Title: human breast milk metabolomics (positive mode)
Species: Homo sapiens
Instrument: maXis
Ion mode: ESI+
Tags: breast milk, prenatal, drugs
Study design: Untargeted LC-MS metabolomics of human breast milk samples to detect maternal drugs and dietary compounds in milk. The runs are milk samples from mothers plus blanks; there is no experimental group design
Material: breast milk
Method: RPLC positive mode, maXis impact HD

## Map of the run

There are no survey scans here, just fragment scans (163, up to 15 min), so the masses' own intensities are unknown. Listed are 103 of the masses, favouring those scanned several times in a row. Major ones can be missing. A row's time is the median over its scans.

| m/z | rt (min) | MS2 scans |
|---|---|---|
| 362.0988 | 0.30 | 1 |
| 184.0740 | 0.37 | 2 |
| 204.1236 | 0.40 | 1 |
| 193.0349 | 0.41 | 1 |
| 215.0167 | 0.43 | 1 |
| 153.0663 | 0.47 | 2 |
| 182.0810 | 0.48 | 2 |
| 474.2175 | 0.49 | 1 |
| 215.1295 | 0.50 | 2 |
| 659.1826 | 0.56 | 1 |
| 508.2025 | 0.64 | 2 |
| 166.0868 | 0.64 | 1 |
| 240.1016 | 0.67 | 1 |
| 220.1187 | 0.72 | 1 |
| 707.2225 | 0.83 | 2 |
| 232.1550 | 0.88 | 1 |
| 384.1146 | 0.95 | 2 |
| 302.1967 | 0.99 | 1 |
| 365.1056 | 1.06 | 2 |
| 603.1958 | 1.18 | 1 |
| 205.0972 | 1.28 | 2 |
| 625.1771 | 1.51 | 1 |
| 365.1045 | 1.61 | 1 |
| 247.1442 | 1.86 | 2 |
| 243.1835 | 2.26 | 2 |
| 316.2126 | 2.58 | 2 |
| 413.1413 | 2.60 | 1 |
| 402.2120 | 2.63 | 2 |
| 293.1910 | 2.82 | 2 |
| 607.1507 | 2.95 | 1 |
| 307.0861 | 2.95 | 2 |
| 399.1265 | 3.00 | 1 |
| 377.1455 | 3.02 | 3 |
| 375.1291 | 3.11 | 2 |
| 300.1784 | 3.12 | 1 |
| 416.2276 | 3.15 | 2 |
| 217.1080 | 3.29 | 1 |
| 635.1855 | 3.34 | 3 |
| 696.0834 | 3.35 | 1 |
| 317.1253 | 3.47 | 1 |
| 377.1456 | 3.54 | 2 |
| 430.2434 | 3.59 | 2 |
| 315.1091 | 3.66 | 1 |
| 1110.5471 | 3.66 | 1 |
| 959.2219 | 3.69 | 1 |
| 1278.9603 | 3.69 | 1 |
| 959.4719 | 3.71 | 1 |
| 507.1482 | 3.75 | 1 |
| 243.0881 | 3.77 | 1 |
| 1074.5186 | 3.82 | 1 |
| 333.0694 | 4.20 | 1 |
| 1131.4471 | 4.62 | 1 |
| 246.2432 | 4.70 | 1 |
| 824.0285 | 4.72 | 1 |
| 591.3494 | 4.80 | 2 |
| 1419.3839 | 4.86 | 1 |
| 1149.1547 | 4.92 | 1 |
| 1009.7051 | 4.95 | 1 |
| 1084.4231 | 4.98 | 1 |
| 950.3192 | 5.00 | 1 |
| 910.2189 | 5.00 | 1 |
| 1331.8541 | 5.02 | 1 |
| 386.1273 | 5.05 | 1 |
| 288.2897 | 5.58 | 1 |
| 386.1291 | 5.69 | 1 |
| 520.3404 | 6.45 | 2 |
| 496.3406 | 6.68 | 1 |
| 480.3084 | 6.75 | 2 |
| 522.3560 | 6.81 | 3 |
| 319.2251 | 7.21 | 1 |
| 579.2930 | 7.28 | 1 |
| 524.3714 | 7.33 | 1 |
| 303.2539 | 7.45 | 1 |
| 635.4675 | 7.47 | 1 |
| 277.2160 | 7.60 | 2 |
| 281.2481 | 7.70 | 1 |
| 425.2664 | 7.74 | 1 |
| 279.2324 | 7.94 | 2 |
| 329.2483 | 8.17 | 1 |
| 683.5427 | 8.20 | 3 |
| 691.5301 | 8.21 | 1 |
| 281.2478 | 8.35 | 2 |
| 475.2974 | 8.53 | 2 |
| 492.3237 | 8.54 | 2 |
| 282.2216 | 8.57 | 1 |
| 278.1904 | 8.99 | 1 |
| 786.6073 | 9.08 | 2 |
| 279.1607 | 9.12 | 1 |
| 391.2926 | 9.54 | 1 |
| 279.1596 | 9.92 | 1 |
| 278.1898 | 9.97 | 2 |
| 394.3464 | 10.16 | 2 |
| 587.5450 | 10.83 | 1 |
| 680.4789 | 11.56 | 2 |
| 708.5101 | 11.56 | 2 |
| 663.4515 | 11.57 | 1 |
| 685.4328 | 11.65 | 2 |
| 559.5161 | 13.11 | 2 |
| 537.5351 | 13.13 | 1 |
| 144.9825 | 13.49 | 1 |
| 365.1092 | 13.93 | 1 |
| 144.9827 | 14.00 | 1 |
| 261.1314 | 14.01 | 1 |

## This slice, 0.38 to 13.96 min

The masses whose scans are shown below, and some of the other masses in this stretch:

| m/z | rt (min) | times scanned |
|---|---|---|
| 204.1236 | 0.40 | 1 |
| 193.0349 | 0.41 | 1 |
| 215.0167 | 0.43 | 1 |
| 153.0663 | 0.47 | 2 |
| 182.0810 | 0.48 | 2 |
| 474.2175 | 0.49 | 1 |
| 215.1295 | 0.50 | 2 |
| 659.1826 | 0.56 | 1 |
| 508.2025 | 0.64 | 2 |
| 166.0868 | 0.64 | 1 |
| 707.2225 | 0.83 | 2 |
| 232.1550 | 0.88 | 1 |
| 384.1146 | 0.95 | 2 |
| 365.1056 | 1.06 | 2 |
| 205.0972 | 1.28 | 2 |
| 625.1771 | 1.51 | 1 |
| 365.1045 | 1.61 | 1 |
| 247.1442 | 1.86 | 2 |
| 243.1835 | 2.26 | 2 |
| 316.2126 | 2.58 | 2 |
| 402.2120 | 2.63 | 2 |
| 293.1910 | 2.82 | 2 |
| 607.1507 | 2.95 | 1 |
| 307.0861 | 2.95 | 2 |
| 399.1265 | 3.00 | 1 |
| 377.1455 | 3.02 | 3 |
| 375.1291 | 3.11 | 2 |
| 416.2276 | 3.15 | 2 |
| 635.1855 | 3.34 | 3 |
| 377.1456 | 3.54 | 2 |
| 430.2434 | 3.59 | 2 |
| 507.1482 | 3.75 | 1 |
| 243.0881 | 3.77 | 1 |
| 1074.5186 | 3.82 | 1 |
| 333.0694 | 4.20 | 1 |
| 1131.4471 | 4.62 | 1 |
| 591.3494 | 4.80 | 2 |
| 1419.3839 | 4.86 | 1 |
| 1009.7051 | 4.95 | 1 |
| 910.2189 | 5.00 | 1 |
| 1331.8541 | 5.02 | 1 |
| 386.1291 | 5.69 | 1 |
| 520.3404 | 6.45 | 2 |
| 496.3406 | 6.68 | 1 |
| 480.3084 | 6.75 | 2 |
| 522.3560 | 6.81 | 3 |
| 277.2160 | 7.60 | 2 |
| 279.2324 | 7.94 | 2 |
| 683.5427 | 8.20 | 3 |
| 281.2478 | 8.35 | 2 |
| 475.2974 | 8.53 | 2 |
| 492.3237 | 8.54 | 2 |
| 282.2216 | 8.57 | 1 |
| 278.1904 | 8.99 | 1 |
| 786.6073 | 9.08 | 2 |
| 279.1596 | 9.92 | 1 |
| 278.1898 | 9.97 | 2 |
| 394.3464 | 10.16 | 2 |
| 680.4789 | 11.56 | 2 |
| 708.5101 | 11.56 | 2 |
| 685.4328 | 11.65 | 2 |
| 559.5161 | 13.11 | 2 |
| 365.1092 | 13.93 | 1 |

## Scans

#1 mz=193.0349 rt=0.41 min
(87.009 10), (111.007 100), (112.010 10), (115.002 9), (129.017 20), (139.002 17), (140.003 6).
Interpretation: Mass differences fit 3 H2O to 139.002. Likely Citric acid, O=C(O)CC(O)(CC(=O)O)C(=O)O (C6H8O7, [M+H]+).
Chance of each structure for C6H8O7 [M+H]+:
- Citric acid, O=C(O)CC(O)(CC(=O)O)C(=O)O (0.74)
- 2-(dioxiran-3-ylmethyl)-2-hydroxybutanedioic acid, O=C(O)CC(O)(CC1OO1)C(=O)O (0.11)
- something else (0.15)

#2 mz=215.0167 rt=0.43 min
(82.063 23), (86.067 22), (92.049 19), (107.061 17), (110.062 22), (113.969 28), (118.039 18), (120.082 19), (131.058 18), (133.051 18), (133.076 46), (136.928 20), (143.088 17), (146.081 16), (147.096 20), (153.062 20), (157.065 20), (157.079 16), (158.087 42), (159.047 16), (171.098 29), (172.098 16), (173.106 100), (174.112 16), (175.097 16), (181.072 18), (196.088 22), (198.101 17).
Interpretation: Comes out with scan 1, and together they fit one molecule, C6H8O7, as [M+H]+ there and [M+Na]+ here. From this scan alone: No confident formula. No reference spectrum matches.

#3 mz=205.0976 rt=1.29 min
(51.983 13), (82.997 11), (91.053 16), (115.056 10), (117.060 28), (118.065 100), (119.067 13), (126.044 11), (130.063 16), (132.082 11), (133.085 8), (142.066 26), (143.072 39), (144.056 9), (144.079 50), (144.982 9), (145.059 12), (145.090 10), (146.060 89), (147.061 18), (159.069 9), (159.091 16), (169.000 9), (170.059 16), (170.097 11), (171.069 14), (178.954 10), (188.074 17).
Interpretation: Mass differences fit H2O + NH3 to 170.059, CH2O2 to 159.091. Assigned product ions: 159.091 C10H11N2+, 146.060 C9H8NO+, 142.066 C10H8N+, 118.065 C8H8N+. Tentatively Tryptophan, NC(Cc1c[nH]c2ccccc12)C(=O)O (C11H12N2O2, [M+H]+).
Chance of each structure for C11H12N2O2 [M+H]+:
- Tryptophan, NC(Cc1c[nH]c2ccccc12)C(=O)O (0.69)
- something else (0.31)

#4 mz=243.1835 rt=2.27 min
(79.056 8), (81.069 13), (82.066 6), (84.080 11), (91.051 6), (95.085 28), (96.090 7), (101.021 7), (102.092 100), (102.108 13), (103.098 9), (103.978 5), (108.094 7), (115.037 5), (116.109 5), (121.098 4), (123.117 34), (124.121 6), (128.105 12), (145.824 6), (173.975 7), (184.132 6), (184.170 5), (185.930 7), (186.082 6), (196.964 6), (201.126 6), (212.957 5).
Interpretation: By mass alone: 84.080 C5H10N+, 82.066 C5H8N+. No confident formula. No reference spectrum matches.

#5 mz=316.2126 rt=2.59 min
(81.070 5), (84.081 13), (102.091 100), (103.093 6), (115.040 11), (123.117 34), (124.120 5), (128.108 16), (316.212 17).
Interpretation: Assigned ions: 123.117 C9H15+, 102.091 C5H12NO+. C16H30NO5+; most likely C16H29NO5 as [M+H]+. No structure assigned. Class: Fatty Acyls.
Chance of each structure for C16H29NO5 [M+H]+:
- COC(=O)CCC(=O)OCCN1C(C)(C)CC(O)CC1(C)C (0.11)
- CC1(C)CC(OC(=O)CCCC(=O)O)CC(C)(C)N1CCO (in silico) (0.03)
- COC(=O)CCC(=O)OC1CC(C)(C)N(CCO)C(C)(C)C1 (in silico) (0.03)
- something else (0.83)

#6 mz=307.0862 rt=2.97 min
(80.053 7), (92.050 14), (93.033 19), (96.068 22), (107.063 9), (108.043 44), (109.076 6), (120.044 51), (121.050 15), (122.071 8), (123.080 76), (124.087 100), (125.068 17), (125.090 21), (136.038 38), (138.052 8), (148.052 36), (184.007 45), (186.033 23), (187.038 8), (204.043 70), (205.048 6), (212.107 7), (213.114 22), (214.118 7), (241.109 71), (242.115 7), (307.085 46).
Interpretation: Fragments: 241.109 C13H13N4O+, 204.043 C6H10N3O3S+, 124.087 C6H10N3+, 123.080 C8H11O+. Likely Cc1cc(C)nc(NS(=O)(=O)c2ccc(NC=O)cc2)n1 (C13H14N4O3S, [M+H]+).
Chance of each structure for C13H14N4O3S [M+H]+:
- Cc1cc(C)nc(NS(=O)(=O)c2ccc(NC=O)cc2)n1 (0.71)
- something else (0.29)

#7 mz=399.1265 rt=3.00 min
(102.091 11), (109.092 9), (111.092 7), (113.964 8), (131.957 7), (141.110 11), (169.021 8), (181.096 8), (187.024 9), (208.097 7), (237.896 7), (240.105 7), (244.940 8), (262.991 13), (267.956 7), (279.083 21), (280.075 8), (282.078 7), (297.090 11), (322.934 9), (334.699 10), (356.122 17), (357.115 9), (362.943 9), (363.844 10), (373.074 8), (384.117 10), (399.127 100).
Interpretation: Mass differences fit C2H2O to 357.115, HNCO to 356.122. Ion formula C17H20N4NaO6+; adduct and structure open. This ion alone may not settle the call.

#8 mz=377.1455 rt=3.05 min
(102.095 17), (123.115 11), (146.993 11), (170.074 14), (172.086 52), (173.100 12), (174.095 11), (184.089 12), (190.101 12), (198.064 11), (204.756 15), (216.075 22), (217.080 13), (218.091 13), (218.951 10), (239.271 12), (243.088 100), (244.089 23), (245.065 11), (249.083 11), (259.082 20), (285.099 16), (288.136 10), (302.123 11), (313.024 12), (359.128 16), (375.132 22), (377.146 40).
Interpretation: Fragment formulas: 285.099 C14H13N4O3+, 259.082 C12H11N4O3+, 249.083 C7H13N4O6+, 218.091 C11H12N3O2+, 217.080 C8H13N2O5+, 172.086 C10H10N3+. Tentatively Riboflavin, Cc1cc2nc3c(=O)[nH]c(=O)nc-3n(CC(O)C(O)C(O)CO)c2cc1C (C17H20N4O6, [M+H]+).
Chance of each structure for C17H20N4O6 [M+H]+:
- Riboflavin, Cc1cc2nc3c(=O)[nH]c(=O)nc-3n(CC(O)C(O)C(O)CO)c2cc1C (0.70)
- Cc1cc2nc(-c3nnco3)c(=O)n(CC(O)C(O)C(O)CO)c2cc1C (0.07)
- Cc1cc2nc3[nH]c(=O)n(CC(O)C(O)C(O)CO)c(=O)c3nc2cc1C (0.07)
- Cc1cccc2c1nc1c(=O)n(C)c(=O)nc-1n2CC(O)C(O)C(O)CO (0.04)
- something else (0.12)

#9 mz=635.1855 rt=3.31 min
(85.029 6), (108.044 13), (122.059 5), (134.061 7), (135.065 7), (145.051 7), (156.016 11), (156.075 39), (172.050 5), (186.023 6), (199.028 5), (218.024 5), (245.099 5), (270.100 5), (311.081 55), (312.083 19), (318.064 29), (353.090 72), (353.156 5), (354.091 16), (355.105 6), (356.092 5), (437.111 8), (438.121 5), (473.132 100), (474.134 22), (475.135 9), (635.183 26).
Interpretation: Mass differences fit C6H10O5 to 473.132, C12H20O10 to 311.081. Fragments: 156.016 C2H6NO7+, 108.044 C6H6NO+. Likely COc1cc(NS(=O)(=O)c2ccc(NC3OC(CO)C(OC4OC(CO)C(O)C(O)C4O)C(O)C3O)cc2)nc(OC)n1 or a close isomer (C24H34N4O14S, [M+H]+).

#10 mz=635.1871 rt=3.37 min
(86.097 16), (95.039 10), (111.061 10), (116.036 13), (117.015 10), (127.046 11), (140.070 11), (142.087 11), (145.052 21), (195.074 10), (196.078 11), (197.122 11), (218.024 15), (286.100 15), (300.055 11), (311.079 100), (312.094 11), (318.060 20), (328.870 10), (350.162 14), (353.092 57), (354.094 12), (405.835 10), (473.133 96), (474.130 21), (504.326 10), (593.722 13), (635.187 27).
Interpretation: Mass differences fit C6H10O5 to 473.133, C12H20O10 to 311.079. [M+H]+ of C24H34N4O14S; a weak lead is COc1cc(NS(=O)(=O)c2ccc(NC3OC(CO)C(OC4OC(CO)C(O)C(O)C4O)C(O)C3O)cc2)nc(OC)n1 or something close to it. This scan alone may not settle the call.

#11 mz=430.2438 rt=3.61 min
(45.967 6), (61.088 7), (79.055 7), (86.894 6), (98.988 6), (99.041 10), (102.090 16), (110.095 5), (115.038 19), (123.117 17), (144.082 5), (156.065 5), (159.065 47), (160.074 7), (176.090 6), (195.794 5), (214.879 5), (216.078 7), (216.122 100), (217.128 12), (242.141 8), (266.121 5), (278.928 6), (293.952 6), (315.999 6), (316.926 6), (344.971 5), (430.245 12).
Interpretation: Assigned ions: 216.122 C10H18NO4+, 159.065 C7H11O4+, 123.117 C9H15+, 115.038 C5H7O3+. Likely COC(=O)CCC(=O)OCCN1C(C)(C)CC(OC(=O)CCC(=O)OC)CC1(C)C (C21H35NO8, [M+H]+).
Chance of each structure for C21H35NO8 [M+H]+:
- COC(=O)CCC(=O)OCCN1C(C)(C)CC(OC(=O)CCC(=O)OC)CC1(C)C (0.74)
- something else (0.26)

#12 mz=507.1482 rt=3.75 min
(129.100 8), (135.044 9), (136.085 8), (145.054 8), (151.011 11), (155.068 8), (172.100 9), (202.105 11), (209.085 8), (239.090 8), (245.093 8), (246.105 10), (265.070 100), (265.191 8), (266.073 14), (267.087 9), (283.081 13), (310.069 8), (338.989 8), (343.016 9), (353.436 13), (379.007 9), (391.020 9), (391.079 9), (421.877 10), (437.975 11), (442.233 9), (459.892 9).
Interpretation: Likely lumichrome, Cc1cc2nc3[nH]c(=O)[nH]c(=O)c3nc2cc1C (C12H10N4O2, [2M+Na]+). This ion alone may not settle the call.

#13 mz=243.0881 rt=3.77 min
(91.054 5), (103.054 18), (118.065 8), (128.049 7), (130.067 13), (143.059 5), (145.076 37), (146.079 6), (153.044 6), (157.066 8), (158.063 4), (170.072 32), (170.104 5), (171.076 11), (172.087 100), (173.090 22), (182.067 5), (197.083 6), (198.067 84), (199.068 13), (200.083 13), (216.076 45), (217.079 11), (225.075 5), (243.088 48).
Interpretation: Elutes with scan 12, and the two masses fit one molecule, C12H10N4O2, as [2M+Na]+ there and [M+H]+ here. The precursor loses CHN (hydrogen cyanide) to 216.076. Neutral formula C12H10N4O2 ([M+H]+); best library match lumichrome, SMILES Cc1cc2nc3nc(O)nc(O)c3nc2cc1C. No standard was run, so an isomer is possible.

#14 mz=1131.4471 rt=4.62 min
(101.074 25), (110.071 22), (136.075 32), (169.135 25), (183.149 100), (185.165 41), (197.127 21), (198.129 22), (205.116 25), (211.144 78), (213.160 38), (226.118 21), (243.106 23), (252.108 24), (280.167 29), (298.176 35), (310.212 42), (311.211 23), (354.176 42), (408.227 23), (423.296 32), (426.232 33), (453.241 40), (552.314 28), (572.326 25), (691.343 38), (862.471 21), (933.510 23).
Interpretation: By mass alone: 169.135 C9H17N2O+. No confident formula. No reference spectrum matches.

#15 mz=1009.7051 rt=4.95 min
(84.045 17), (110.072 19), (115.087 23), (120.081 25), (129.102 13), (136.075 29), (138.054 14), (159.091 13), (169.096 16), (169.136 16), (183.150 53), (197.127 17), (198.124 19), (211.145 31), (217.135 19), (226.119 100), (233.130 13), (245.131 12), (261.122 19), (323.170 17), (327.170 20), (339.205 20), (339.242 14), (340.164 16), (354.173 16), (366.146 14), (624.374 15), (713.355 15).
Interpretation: By mass alone: 169.136 C9H17N2O+, 115.087 C5H11N2O+, 84.045 C4H6NO+. Possible markers: 84.045 (glutamate or glutamine fragment). No confident formula. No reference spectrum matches.

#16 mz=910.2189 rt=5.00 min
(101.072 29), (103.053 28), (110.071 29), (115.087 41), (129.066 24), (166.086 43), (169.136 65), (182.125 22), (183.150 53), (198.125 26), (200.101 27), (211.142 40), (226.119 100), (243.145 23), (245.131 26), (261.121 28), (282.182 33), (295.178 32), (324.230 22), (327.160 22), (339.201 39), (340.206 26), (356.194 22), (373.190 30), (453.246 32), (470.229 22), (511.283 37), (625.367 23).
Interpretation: By mass alone: 115.087 C5H11N2O+, 101.072 C4H9N2O+. No confident formula. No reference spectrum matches.

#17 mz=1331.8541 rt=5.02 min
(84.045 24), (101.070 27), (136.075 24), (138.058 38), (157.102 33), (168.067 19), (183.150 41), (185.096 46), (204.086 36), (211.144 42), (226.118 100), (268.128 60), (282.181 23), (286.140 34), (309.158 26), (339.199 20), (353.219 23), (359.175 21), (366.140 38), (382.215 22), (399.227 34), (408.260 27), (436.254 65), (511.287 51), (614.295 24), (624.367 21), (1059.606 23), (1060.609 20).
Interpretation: By mass alone: 157.102 C12H13+, 101.070 C4H9N2O+, 84.045 C4H6NO+. Possible markers: 84.045 (glutamate or glutamine fragment). No confident formula. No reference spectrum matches.

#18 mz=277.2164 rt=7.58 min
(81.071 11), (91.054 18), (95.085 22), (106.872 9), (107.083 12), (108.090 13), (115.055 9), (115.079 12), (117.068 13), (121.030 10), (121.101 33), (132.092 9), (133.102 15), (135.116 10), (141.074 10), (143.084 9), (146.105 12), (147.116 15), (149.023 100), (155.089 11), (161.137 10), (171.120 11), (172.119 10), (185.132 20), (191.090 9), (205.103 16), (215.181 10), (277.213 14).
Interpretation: Peaks explained: 147.116 C11H15+, 121.101 C9H13+, 95.085 C7H11+, 91.054 C7H7+. Best ion formula, uncertain: C18H29O2+. Much of the strong signal is not assigned to this ion.

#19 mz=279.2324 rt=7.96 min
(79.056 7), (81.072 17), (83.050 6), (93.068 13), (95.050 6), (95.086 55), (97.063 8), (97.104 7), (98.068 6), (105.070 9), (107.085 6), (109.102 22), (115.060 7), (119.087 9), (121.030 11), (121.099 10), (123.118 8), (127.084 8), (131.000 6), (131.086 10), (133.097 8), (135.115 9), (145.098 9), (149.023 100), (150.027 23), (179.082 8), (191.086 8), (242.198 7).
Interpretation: Peaks explained: 131.086 C10H11+, 109.102 C8H13+, 95.086 C7H11+. Best ion formula, uncertain: C18H31O2+. Much of the strong signal is not assigned to this ion.

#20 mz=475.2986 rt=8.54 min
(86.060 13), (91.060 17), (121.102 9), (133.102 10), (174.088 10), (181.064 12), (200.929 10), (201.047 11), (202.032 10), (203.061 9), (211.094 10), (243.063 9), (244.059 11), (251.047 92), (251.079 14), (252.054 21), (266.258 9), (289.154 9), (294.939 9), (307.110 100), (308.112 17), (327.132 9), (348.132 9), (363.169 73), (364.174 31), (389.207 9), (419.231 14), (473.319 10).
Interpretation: Peaks explained: 363.169 C20H28O4P+, 307.110 C16H20O4P+, 251.047 C12H12O4P+. Best ion formula, uncertain: C28H44O4P+.
Chance of each structure for C28H43O4P [M+H]+:
- CC(C)(C)CC(C)(C)c1ccc(OP(=O)(O)Oc2ccc(C(C)(C)CC(C)(C)C)cc2)cc1 (0.23)
- bis(2,4-ditert-butylphenyl) hydrogen phosphate, CC(C)(C)c1ccc(OP(=O)(O)Oc2ccc(C(C)(C)C)cc2C(C)(C)C)c(C(C)(C)C)c1 (0.08)
- something else (0.69)

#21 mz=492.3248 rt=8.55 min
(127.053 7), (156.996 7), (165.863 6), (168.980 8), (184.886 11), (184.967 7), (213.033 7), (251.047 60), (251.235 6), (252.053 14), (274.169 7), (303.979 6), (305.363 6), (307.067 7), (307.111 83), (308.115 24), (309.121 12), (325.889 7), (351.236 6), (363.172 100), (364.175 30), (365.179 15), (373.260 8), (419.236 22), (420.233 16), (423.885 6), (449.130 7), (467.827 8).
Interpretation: Tentatively bis(2,4-ditert-butylphenyl) hydrogen phosphate, CC(C)(C)c1ccc(OP(=O)(O)Oc2ccc(C(C)(C)C)cc2C(C)(C)C)c(C(C)(C)C)c1 (C28H43O4P, [M+NH4]+). This scan alone may not settle the call.
Chance of each structure for C28H43O4P [M+NH4]+:
- bis(2,4-ditert-butylphenyl) hydrogen phosphate, CC(C)(C)c1ccc(OP(=O)(O)Oc2ccc(C(C)(C)C)cc2C(C)(C)C)c(C(C)(C)C)c1 (0.59)
- bis(2,6-ditert-butylphenyl) hydrogen phosphate, CC(C)(C)c1cccc(C(C)(C)C)c1OP(=O)(O)Oc1c(C(C)(C)C)cccc1C(C)(C)C (0.03)
- bis(3,5-ditert-butylphenyl) hydrogen phosphate, CC(C)(C)c1cc(OP(=O)(O)Oc2cc(C(C)(C)C)cc(C(C)(C)C)c2)cc(C(C)(C)C)c1 (0.03)
- something else (0.35)

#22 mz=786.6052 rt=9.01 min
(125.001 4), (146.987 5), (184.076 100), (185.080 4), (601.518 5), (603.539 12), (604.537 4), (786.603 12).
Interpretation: Peaks explained: 603.539 C39H71O4+, 601.518 C39H69O4+. Best ion formula, uncertain: C44H85NO8P+.

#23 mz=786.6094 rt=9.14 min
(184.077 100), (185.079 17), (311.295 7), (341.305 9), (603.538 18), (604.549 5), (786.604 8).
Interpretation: Best ion formula, uncertain: C44H85NO8P+. This scan alone may not settle the call.

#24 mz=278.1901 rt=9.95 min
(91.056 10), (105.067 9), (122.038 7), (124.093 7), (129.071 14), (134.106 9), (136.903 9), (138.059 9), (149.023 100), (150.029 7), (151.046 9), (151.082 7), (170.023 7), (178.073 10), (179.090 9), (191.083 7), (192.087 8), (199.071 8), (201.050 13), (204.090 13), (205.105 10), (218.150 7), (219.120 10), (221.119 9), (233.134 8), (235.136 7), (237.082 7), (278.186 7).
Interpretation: Fragment formulas: 233.134 C18H17+, 129.071 C10H9+, 91.056 C7H7+. Best ion formula, uncertain: C20H24N+. Much of the strong signal is not assigned to this ion.

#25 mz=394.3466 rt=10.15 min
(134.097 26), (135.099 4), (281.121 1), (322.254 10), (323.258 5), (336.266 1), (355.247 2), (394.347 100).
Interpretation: Fragment formulas: 336.266 C24H34N+, 322.254 C23H32N+, 134.097 C9H12N+. Tentatively DODPA, CC(C)(C)CC(C)(C)c1ccc(Nc2ccc(C(C)(C)CC(C)(C)C)cc2)cc1 (C28H43N, [M+H]+).
Chance of each structure for C28H43N [M+H]+:
- DODPA, CC(C)(C)CC(C)(C)c1ccc(Nc2ccc(C(C)(C)CC(C)(C)C)cc2)cc1 (0.67)
- CCCCCC(C)(C)c1ccc(Nc2ccc(C(C)(C)CCCCC)cc2)cc1 (0.12)
- CCC(C)(C)C(C)(C)c1ccc(Nc2ccc(C(C)(C)C(C)(C)CC)cc2)cc1 (0.04)
- something else (0.17)

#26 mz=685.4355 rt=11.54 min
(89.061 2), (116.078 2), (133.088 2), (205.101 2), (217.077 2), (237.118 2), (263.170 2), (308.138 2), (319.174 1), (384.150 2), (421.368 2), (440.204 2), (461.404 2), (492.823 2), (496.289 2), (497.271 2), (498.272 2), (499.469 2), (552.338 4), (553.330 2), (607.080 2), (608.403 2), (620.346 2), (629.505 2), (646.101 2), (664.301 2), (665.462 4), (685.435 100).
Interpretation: Best ion formula, uncertain: C42H63NaO4P+. This ion alone may not settle the call.

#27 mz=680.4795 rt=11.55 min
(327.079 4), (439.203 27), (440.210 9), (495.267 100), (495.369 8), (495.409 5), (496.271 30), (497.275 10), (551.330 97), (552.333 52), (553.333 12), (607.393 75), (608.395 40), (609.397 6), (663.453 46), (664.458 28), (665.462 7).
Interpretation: Mass differences fit NH3 to 663.453. Peaks explained: 551.330 C34H48O4P+, 495.267 C30H40O4P+. Likely Tris(2,4-di-tert-butylphenyl)phosphate, CC(C)(C)c1ccc(OP(=O)(Oc2ccc(C(C)(C)C)cc2C(C)(C)C)Oc2ccc(C(C)(C)C)cc2C(C)(C)C)c(C(C)(C)C)c1 (C42H63O4P, [M+NH4]+). Class: Organic phosphoric acids and derivatives.
Chance of each structure for C42H63O4P [M+NH4]+:
- Tris(2,4-di-tert-butylphenyl)phosphate, CC(C)(C)c1ccc(OP(=O)(Oc2ccc(C(C)(C)C)cc2C(C)(C)C)Oc2ccc(C(C)(C)C)cc2C(C)(C)C)c(C(C)(C)C)c1 (0.79)
- something else (0.21)

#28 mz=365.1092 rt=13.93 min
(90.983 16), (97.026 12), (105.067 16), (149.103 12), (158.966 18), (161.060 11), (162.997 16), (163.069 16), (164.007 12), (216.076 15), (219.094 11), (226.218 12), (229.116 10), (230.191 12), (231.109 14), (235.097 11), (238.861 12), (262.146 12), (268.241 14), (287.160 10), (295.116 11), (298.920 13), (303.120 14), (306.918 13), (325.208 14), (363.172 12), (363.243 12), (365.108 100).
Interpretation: Best ion formula, uncertain: C12H22NaO11+. This scan alone may not settle the call. Much of the strong signal is not assigned to this ion.

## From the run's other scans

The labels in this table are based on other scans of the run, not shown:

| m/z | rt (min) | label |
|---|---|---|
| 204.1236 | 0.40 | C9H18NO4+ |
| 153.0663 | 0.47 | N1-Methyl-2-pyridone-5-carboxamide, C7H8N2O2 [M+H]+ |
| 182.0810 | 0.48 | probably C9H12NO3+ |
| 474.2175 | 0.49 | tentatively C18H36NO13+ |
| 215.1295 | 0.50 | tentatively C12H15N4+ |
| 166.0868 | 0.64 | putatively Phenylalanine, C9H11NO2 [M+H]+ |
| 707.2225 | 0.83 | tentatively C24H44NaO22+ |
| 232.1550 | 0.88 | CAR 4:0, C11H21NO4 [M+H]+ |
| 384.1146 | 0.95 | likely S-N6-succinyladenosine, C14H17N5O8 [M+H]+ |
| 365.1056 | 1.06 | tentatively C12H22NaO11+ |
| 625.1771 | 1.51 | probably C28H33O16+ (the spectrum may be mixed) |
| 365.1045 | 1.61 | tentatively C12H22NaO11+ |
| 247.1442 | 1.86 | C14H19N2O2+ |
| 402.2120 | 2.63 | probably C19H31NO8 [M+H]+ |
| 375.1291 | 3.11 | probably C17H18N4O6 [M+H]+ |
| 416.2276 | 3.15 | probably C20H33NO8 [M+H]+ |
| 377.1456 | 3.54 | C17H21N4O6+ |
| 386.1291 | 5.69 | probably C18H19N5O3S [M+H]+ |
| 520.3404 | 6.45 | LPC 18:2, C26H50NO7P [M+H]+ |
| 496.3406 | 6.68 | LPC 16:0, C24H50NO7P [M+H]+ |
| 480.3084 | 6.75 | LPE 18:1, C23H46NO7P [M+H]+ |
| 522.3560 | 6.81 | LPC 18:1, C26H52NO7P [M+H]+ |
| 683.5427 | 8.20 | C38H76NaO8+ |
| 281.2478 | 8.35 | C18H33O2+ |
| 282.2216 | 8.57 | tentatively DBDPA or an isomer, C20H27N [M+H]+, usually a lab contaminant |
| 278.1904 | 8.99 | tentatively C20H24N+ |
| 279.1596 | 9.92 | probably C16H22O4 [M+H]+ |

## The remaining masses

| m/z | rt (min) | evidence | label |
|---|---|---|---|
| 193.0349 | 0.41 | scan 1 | likely Citric acid, C6H8O7 [M+H]+ |
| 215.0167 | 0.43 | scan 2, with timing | probably [M+Na]+ of the molecule that gives 193.0349 (likely Citric acid) |
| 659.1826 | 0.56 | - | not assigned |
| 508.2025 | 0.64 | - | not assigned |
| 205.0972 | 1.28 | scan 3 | tentatively Tryptophan, C11H12N2O2 [M+H]+ |
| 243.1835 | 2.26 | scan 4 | not assigned |
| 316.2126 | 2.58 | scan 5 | probably C16H29NO5 [M+H]+ |
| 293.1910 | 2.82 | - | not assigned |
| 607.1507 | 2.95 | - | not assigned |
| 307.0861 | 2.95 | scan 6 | likely Cc1cc(C)nc(NS(=O)(=O)c2ccc(NC=O)cc2)n1, C13H14N4O3S [M+H]+ |
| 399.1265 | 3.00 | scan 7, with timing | probably [M+Na]+ of the molecule that gives 377.1455 (tentatively Riboflavin) |
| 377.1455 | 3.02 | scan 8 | tentatively Riboflavin, C17H20N4O6 [M+H]+ |
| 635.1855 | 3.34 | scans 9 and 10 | likely COc1cc(NS(=O)(=O)c2ccc(NC3OC(CO)C(OC4OC(CO)C(O)C(O)C4O)C(O)C3O)cc2)nc(OC)n1 or an isomer, C24H34N4O14S [M+H]+ |
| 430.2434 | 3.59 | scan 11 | likely COC(=O)CCC(=O)OCCN1C(C)(C)CC(OC(=O)CCC(=O)OC)CC1(C)C, C21H35NO8 [M+H]+, usually a lab contaminant |
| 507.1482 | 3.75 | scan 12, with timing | probably [2M+Na]+ of the molecule that gives 243.0881 (putatively lumichrome) |
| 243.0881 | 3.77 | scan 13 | putatively lumichrome, C12H10N4O2 [M+H]+ |
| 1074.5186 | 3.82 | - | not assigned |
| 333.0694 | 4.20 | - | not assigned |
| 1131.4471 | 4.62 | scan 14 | not assigned |
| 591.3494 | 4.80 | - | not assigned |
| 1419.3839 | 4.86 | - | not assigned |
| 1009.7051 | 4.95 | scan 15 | not assigned |
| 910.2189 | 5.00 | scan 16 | not assigned |
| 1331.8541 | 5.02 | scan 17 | not assigned |
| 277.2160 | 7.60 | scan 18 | tentatively C18H29O2+ (the spectrum may be mixed) |
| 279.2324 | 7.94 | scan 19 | tentatively C18H31O2+ (the spectrum may be mixed) |
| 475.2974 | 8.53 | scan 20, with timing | probably [M+H]+ of the molecule that gives 492.3237 (C28H43O4P), usually a lab contaminant |
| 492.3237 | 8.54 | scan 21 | tentatively bis(2,4-ditert-butylphenyl) hydrogen phosphate, C28H43O4P [M+NH4]+, usually a lab contaminant |
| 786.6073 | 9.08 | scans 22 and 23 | tentatively C44H85NO8P+ |
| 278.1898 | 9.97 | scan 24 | tentatively C20H24N+ (the spectrum may be mixed) |
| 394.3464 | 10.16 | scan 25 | tentatively DODPA, C28H43N [M+H]+, usually a lab contaminant |
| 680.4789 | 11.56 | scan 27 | likely Tris(2,4-di-tert-butylphenyl)phosphate, C42H63O4P [M+NH4]+, usually a lab contaminant |
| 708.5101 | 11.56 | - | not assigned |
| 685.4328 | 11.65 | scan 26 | tentatively C42H63NaO4P+ |
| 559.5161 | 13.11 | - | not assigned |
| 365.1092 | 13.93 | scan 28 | tentatively C12H22NaO11+ (the spectrum may be mixed) |

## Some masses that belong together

- At 0.41 min, 2 masses probably come from one molecule, likely Citric acid (C6H8O7): 193.0349 [M+H]+ and 215.0167 [M+Na]+.
- At 3.02 min, 2 masses probably come from one molecule, tentatively Riboflavin (C17H20N4O6): 377.1455 [M+H]+ and 399.1265 [M+Na]+.
- At 3.77 min, 2 masses probably come from one molecule, putatively lumichrome (C12H10N4O2): 243.0881 [M+H]+ and 507.1482 [2M+Na]+.
- At 8.54 min, 2 masses probably come from one molecule, tentatively bis(2,4-ditert-butylphenyl) hydrogen phosphate (C28H43O4P), usually a lab contaminant: 492.3237 [M+NH4]+ and 475.2974 [M+H]+.